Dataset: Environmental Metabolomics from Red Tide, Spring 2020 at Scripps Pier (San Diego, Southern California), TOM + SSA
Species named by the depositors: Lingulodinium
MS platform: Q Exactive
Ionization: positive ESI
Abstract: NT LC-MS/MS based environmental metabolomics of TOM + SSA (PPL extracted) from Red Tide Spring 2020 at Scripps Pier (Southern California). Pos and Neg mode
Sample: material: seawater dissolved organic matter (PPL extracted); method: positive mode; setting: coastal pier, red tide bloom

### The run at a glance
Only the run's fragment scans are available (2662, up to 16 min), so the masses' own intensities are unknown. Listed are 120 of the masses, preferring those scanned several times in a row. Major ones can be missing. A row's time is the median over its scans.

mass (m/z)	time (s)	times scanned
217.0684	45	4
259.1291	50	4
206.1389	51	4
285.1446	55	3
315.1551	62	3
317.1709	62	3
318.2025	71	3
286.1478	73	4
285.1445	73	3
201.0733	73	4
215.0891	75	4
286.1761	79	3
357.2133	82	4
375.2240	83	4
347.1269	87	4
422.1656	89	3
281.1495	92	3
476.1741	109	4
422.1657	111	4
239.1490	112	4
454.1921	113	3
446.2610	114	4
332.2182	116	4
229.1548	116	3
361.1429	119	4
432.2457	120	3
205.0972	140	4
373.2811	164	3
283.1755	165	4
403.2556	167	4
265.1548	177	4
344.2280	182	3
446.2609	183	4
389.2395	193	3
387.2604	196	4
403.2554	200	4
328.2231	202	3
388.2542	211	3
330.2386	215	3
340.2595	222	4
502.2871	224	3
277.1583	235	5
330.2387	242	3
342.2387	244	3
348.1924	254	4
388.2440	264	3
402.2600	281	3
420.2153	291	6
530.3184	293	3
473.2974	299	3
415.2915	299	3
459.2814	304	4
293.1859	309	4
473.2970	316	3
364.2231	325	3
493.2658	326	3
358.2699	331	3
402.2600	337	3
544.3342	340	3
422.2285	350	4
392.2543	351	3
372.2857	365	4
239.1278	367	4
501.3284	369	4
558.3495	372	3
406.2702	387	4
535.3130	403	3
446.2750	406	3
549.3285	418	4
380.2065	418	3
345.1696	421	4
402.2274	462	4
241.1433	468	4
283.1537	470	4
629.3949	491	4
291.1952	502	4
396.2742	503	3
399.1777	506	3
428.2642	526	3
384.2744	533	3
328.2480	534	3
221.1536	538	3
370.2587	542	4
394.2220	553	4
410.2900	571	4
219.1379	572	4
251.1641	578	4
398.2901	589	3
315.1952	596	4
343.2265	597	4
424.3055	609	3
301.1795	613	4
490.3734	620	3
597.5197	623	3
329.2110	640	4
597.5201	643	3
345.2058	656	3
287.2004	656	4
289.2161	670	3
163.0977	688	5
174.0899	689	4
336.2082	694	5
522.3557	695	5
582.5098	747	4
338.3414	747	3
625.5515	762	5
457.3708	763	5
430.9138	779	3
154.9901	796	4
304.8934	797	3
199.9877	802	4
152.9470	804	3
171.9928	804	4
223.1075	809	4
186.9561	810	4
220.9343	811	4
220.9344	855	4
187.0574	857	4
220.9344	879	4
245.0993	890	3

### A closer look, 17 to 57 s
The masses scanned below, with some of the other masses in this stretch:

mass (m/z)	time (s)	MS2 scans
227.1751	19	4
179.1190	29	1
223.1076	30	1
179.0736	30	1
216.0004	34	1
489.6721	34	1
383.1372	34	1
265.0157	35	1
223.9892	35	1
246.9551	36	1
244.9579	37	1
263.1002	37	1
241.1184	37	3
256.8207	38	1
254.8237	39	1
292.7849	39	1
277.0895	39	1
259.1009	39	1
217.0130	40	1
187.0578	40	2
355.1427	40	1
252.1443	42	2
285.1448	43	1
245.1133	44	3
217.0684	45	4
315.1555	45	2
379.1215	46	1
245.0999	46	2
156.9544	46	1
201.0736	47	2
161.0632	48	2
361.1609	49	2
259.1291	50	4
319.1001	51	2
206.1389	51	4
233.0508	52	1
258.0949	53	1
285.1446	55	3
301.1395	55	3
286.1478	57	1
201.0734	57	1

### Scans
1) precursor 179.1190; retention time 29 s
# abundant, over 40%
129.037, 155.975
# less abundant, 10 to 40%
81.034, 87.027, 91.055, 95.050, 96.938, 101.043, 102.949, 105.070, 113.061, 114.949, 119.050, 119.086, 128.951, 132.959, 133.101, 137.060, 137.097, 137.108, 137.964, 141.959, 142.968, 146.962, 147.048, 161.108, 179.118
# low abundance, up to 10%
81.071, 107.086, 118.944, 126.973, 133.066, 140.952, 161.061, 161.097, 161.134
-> Precursor loses H2O to 161.108, C2H2O to 137.108. Small ions: 137.108 C8H13N2+, 137.097 C9H13O+, 133.101 C10H13+, 119.086 C9H11+, 107.086 C8H11+, 105.070 C8H9+. Formula: undetermined. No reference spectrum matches.

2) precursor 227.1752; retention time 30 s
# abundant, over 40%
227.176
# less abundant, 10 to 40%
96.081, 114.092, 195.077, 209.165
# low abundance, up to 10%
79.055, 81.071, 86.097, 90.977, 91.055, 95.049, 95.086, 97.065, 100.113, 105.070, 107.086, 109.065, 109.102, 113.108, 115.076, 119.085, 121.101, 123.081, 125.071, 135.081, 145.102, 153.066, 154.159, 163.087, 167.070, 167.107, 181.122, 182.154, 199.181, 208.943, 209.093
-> Composition C12H23N2O2+; not identified further.
Peaks:
  m/z 79.055 C6H7+ (C6H16N2O2 lost)
  m/z 81.071 C6H9+ (C6H14N2O2 lost)
  m/z 86.097 C5H12N+ (C7H11NO2 lost)
  m/z 96.081 C6H10N+ (C6H13NO2 lost)
  m/z 97.065 C6H9O+ (C6H14N2O lost)
  m/z 100.113 C6H14N+ (C6H9NO2 lost)
  m/z 107.086 C8H11+ (C4H12N2O2 lost)
  m/z 109.065 C7H9O+ (C5H14N2O lost)
  m/z 109.102 C8H13+ (C4H10N2O2 lost)
  m/z 113.108 C6H13N2+ (C6H10O2 lost)
  m/z 114.092 C6H12NO+ (C6H11NO lost)
  m/z 115.076 C6H11O2+ (C6H12N2 lost)
  m/z 119.085 C9H11+
  m/z 121.101 C9H13+ (C3H10N2O2 lost)
  m/z 123.081 C8H11O+ (C4H12N2O lost)
  m/z 125.071 C6H9N2O+ (C6H14O lost)
  m/z 135.081 C9H11O+
  m/z 145.102 C11H13+
  m/z 154.159 C10H20N+ (C2H3NO2 lost)
  m/z 167.107 C10H15O2+ (C2H8N2 lost)
  m/z 181.122 C11H17O2+ (CH6N2 lost)
  m/z 182.154 C11H20NO+ (CH3NO lost)
  m/z 199.181 C11H23N2O+ (CO lost)
  m/z 209.165 C12H21N2O+ (H2O lost)
  m/z 227.176 C12H23N2O2+ precursor

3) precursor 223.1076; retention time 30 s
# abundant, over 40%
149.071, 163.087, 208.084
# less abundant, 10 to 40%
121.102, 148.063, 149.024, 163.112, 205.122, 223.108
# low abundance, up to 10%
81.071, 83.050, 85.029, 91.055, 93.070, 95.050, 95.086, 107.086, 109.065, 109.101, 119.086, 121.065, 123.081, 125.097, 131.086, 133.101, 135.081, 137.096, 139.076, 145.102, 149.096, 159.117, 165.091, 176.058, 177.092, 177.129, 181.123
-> Ion C11H15N2O3+, likely [M+H]+ of C11H14N2O3; structure open.
Peaks:
  m/z 83.050 C5H7O+ (C6H8N2O2 lost)
  m/z 85.029 C4H5O2+ (C7H10N2O lost)
  m/z 91.055 C7H7+ (C4H8N2O3 lost)
  m/z 93.070 C7H9+ (C4H6N2O3 lost)
  m/z 95.050 C6H7O+ (C5H8N2O2 lost)
  m/z 95.086 C7H11+ (C4H4N2O3 lost)
  m/z 107.086 C8H11+ (C3H4N2O3 lost)
  m/z 109.065 C7H9O+ (C4H6N2O2 lost)
  m/z 119.086 C9H11+ (C2H4N2O3 lost)
  m/z 121.102 C9H13+ (C2H2N2O3 lost)
  m/z 125.097 C8H13O+ (C3H2N2O2 lost)
  m/z 131.086 C10H11+ (CH4N2O3 lost)
  m/z 135.081 C9H11O+ (C2H4N2O2 lost)
  m/z 137.096 C9H13O+ (C2H2N2O2 lost)
  m/z 139.076 C8H11O2+ (C3H4N2O lost)
  m/z 148.063 C8H8N2O+•
  m/z 149.024 C8H5O3+ (C3H10N2 lost)
  m/z 149.071 C8H9N2O+ (C3H6O2 lost)
  m/z 149.096 C10H13O+ (CH2N2O2 lost)
  m/z 163.087 C9H11N2O+ (C2H4O2 lost)
  m/z 208.084 C10H12N2O3+•
  m/z 223.108 C11H15N2O3+ precursor

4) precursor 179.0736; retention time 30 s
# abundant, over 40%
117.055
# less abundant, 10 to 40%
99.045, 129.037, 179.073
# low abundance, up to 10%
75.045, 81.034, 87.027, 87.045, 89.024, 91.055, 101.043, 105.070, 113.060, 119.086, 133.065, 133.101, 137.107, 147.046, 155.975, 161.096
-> Ion C7H15O3S+, likely [M]+ of C7H15O3S; structure open.
Possible structures for C7H15O3S [M]+ (probability):
  40% (4-carboxy-3-hydroxybutyl)-dimethylsulfanium, C[S+](C)CCC(O)CC(=O)O
  3% COC(=O)C(O)CC[S+](C)C (in silico)
  57% something else
Peaks:
  m/z 75.045 C3H7O2+ (C4H8OS lost)
  m/z 87.027 C4H7S+ (C3H8O3 lost)
  m/z 89.024 C3H5O3+ (C4H10S lost)
  m/z 99.045 C5H7O2+
  m/z 117.055 C5H9O3+ (C2H6S lost)
  m/z 129.037 C6H9OS+
  m/z 179.073 C7H15O3S+ precursor

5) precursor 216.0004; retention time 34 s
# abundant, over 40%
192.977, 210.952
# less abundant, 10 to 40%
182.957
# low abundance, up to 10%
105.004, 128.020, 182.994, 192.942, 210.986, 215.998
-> Reads as inorganic or metal-containing ion.

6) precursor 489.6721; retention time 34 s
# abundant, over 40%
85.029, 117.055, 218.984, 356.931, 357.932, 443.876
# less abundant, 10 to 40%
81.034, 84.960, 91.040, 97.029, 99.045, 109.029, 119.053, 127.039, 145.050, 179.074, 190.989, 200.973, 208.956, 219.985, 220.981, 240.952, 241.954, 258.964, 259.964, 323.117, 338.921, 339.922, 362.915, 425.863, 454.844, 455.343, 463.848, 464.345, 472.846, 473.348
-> Small ions: 127.039 C6H7O3+, 117.055 C5H9O3+, 109.029 C6H5O2+, 99.045 C5H7O2+, 97.029 C5H5O2+, 91.040 C3H7O3+, 85.029 C4H5O2+, 81.034 C5H5O+. Formula: undetermined. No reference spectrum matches.

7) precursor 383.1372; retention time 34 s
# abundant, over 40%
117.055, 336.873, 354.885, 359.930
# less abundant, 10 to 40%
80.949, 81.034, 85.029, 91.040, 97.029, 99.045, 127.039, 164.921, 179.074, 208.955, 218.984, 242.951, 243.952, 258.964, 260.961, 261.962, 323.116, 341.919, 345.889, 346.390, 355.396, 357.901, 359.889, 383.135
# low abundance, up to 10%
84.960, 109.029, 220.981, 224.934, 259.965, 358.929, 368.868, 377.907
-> Precursor loses C2H4O2 to 323.116. Small ions: 127.039 C6H7O3+, 117.055 C5H9O3+, 109.029 C6H5O2+, 99.045 C5H7O2+, 97.029 C5H5O2+, 91.040 C3H7O3+, 85.029 C4H5O2+, 81.034 C5H5O+. Formula: undetermined. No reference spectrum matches.

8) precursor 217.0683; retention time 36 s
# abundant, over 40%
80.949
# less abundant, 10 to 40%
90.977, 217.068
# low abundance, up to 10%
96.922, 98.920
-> Reads as inorganic or metal-containing ion.

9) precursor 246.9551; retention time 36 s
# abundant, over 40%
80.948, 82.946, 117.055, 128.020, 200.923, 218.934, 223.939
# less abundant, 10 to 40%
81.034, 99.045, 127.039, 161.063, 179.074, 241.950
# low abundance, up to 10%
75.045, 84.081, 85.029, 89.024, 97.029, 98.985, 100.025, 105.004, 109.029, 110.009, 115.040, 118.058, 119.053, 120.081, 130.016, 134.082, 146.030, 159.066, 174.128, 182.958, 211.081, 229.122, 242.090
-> Reads as inorganic or metal-containing ion.

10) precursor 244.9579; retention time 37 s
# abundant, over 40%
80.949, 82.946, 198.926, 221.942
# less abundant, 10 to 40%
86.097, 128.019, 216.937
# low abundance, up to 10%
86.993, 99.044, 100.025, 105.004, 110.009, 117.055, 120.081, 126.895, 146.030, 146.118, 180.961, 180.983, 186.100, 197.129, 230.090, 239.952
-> Reads as inorganic or metal-containing ion.

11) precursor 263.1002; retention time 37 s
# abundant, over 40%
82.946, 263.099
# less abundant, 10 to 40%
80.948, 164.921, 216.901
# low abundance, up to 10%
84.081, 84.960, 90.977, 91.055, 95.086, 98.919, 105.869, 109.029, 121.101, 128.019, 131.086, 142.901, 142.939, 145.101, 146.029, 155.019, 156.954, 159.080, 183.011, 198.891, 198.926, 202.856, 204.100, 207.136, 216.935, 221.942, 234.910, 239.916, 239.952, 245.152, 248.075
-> Composition C11H16N2NaO4+; not identified further. This ion alone may not settle the call. Some main peaks are unassigned, so the spectrum may be mixed.

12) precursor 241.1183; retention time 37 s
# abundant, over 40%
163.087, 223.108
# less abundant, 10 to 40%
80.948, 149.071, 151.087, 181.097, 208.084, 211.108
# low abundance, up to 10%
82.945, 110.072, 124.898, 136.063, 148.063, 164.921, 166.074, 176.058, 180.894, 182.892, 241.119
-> Ion C11H17N2O4+, likely [M+H]+ of C11H16N2O4; structure open.
Peaks:
  m/z 149.071 C8H9N2O+ (C3H8O3 lost)
  m/z 151.087 C8H11N2O+ (C3H6O3 lost)
  m/z 163.087 C9H11N2O+ (C2H6O3 lost)
  m/z 181.097 C9H13N2O2+ (C2H4O2 lost)
  m/z 208.084 C10H12N2O3+•
  m/z 211.108 C10H15N2O3+ (CH2O lost)
  m/z 223.108 C11H15N2O3+ (H2O lost)
  m/z 241.119 C11H17N2O4+ precursor

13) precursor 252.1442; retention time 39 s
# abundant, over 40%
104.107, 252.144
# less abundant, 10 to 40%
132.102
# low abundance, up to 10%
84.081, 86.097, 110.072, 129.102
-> Ion formula probably C10H22NO6+.
Peaks:
  m/z 84.081 C5H10N+ (C5H12O6 lost)
  m/z 86.097 C5H12N+ (C5H10O6 lost)
  m/z 104.107 C5H14NO+ (C5H8O5 lost)
  m/z 132.102 C6H14NO2+ (C4H8O4 lost)
  m/z 252.144 C10H22NO6+ precursor

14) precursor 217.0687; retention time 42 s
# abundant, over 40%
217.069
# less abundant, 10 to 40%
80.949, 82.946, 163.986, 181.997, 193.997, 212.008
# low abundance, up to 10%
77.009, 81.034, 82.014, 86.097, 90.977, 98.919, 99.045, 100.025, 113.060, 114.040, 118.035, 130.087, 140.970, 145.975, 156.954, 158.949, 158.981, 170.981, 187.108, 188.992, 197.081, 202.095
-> Ion formula probably C7H14NaO6+.

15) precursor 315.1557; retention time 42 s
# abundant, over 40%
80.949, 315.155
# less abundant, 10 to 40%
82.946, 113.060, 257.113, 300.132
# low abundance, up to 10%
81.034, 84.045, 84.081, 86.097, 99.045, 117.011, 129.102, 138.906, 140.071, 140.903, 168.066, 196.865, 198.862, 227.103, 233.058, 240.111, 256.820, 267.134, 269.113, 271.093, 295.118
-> Small ions: 129.102 C6H13N2O+, 113.060 C6H9O2+, 99.045 C5H7O2+, 86.097 C5H12N+, 84.081 C5H10N+, 81.034 C5H5O+. Formula: undetermined. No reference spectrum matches.

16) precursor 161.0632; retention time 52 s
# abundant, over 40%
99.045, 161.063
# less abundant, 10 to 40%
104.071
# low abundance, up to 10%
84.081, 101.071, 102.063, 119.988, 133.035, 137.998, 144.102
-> Composition C7H13O2S+; not identified further. This ion alone may not settle the call.
Peaks:
  m/z 99.045 C5H7O2+ (C2H6S lost)
  m/z 161.063 C7H13O2S+ precursor

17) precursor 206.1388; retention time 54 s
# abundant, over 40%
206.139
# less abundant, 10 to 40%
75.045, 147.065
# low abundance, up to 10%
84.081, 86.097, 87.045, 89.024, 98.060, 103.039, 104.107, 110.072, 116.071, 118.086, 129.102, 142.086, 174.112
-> Composition C9H20NO4+; not identified further.
Peaks:
  m/z 75.045 C3H7O2+ (C6H13NO2 lost)
  m/z 84.081 C5H10N+ (C4H10O4 lost)
  m/z 86.097 C5H12N+ (C4H8O4 lost)
  m/z 87.045 C4H7O2+ (C5H13NO2 lost)
  m/z 89.024 C3H5O3+ (C6H15NO lost)
  m/z 98.060 C5H8NO+
  m/z 103.039 C4H7O3+ (C5H13NO lost)
  m/z 104.107 C5H14NO+ (C4H6O3 lost)
  m/z 118.086 C5H12NO2+ (C4H8O2 lost)
  m/z 142.086 C7H12NO2+
  m/z 147.065 C6H11O4+ (C3H9N lost)
  m/z 174.112 C8H16NO3+ (CH4O lost)
  m/z 206.139 C9H20NO4+ precursor

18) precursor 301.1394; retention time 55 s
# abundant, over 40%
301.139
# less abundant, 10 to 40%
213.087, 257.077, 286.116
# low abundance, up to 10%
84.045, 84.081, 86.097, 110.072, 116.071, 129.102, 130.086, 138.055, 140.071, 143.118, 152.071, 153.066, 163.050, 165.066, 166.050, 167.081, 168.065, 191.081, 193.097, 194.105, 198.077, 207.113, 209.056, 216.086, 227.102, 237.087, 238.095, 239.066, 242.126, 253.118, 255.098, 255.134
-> Ion C13H21N2O6+, likely [M+H]+ of C13H20N2O6; structure open. Likely class: Carboxylic acids and derivatives.
Peaks:
  m/z 84.045 C4H6NO+
  m/z 84.081 C5H10N+
  m/z 86.097 C5H12N+
  m/z 129.102 C6H13N2O+ (C7H8O5 lost)
  m/z 140.071 C7H10NO2+ (C6H11NO4 lost)
  m/z 163.050 C8H7N2O2+
  m/z 165.066 C8H9N2O2+ (C5H12O4 lost)
  m/z 193.097 C10H13N2O2+ (C3H8O4 lost)
  m/z 198.077 C9H12NO4+ (C4H9NO2 lost)
  m/z 213.087 C9H13N2O4+ (C4H8O2 lost)
  m/z 227.102 C10H15N2O4+ (C3H6O2 lost)
  m/z 237.087 C11H13N2O4+
  m/z 239.066 C10H11N2O5+
  m/z 242.126 C11H18N2O4+•
  m/z 253.118 C12H17N2O4+ (CH4O2 lost)
  m/z 257.077 C10H13N2O6+ (C3H8 lost)
  m/z 286.116 C12H18N2O6+•
  m/z 301.139 C13H21N2O6+ precursor

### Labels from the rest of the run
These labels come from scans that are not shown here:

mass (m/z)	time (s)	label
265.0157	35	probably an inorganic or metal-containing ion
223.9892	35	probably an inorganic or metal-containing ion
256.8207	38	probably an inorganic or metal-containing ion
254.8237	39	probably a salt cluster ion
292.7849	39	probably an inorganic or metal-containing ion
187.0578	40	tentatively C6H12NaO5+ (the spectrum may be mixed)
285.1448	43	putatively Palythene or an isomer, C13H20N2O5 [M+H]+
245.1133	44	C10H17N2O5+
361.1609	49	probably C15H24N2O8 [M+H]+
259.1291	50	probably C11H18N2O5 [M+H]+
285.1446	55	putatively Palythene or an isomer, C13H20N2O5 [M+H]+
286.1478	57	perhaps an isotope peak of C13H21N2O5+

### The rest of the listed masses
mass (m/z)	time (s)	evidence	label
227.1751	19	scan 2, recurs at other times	C12H23N2O2+ (perhaps background, or a peak's tail)
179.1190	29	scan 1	unassigned
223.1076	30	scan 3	probably C11H14N2O3 [M+H]+
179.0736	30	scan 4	probably C7H15O3S [M]+
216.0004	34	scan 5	probably an inorganic or metal-containing ion
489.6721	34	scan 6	unassigned
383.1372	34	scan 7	unassigned
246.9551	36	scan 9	probably an inorganic or metal-containing ion
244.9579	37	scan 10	probably an inorganic or metal-containing ion
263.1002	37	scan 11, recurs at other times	probably C11H16N2NaO4+ (the spectrum may be mixed) (perhaps background, or a peak's tail)
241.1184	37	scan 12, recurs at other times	probably C11H16N2O4 [M+H]+ (perhaps background, or a peak's tail)
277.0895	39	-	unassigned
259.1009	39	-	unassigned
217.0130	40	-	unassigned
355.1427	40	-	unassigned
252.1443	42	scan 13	tentatively C10H22NO6+
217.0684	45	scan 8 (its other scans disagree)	probably an inorganic or metal-containing ion
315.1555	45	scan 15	unassigned
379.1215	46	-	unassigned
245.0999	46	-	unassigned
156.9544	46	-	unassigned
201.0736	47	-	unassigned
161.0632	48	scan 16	probably C7H13O2S+
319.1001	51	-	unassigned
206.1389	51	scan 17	C9H20NO4+
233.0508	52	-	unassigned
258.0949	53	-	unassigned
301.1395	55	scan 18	probably C13H20N2O6 [M+H]+
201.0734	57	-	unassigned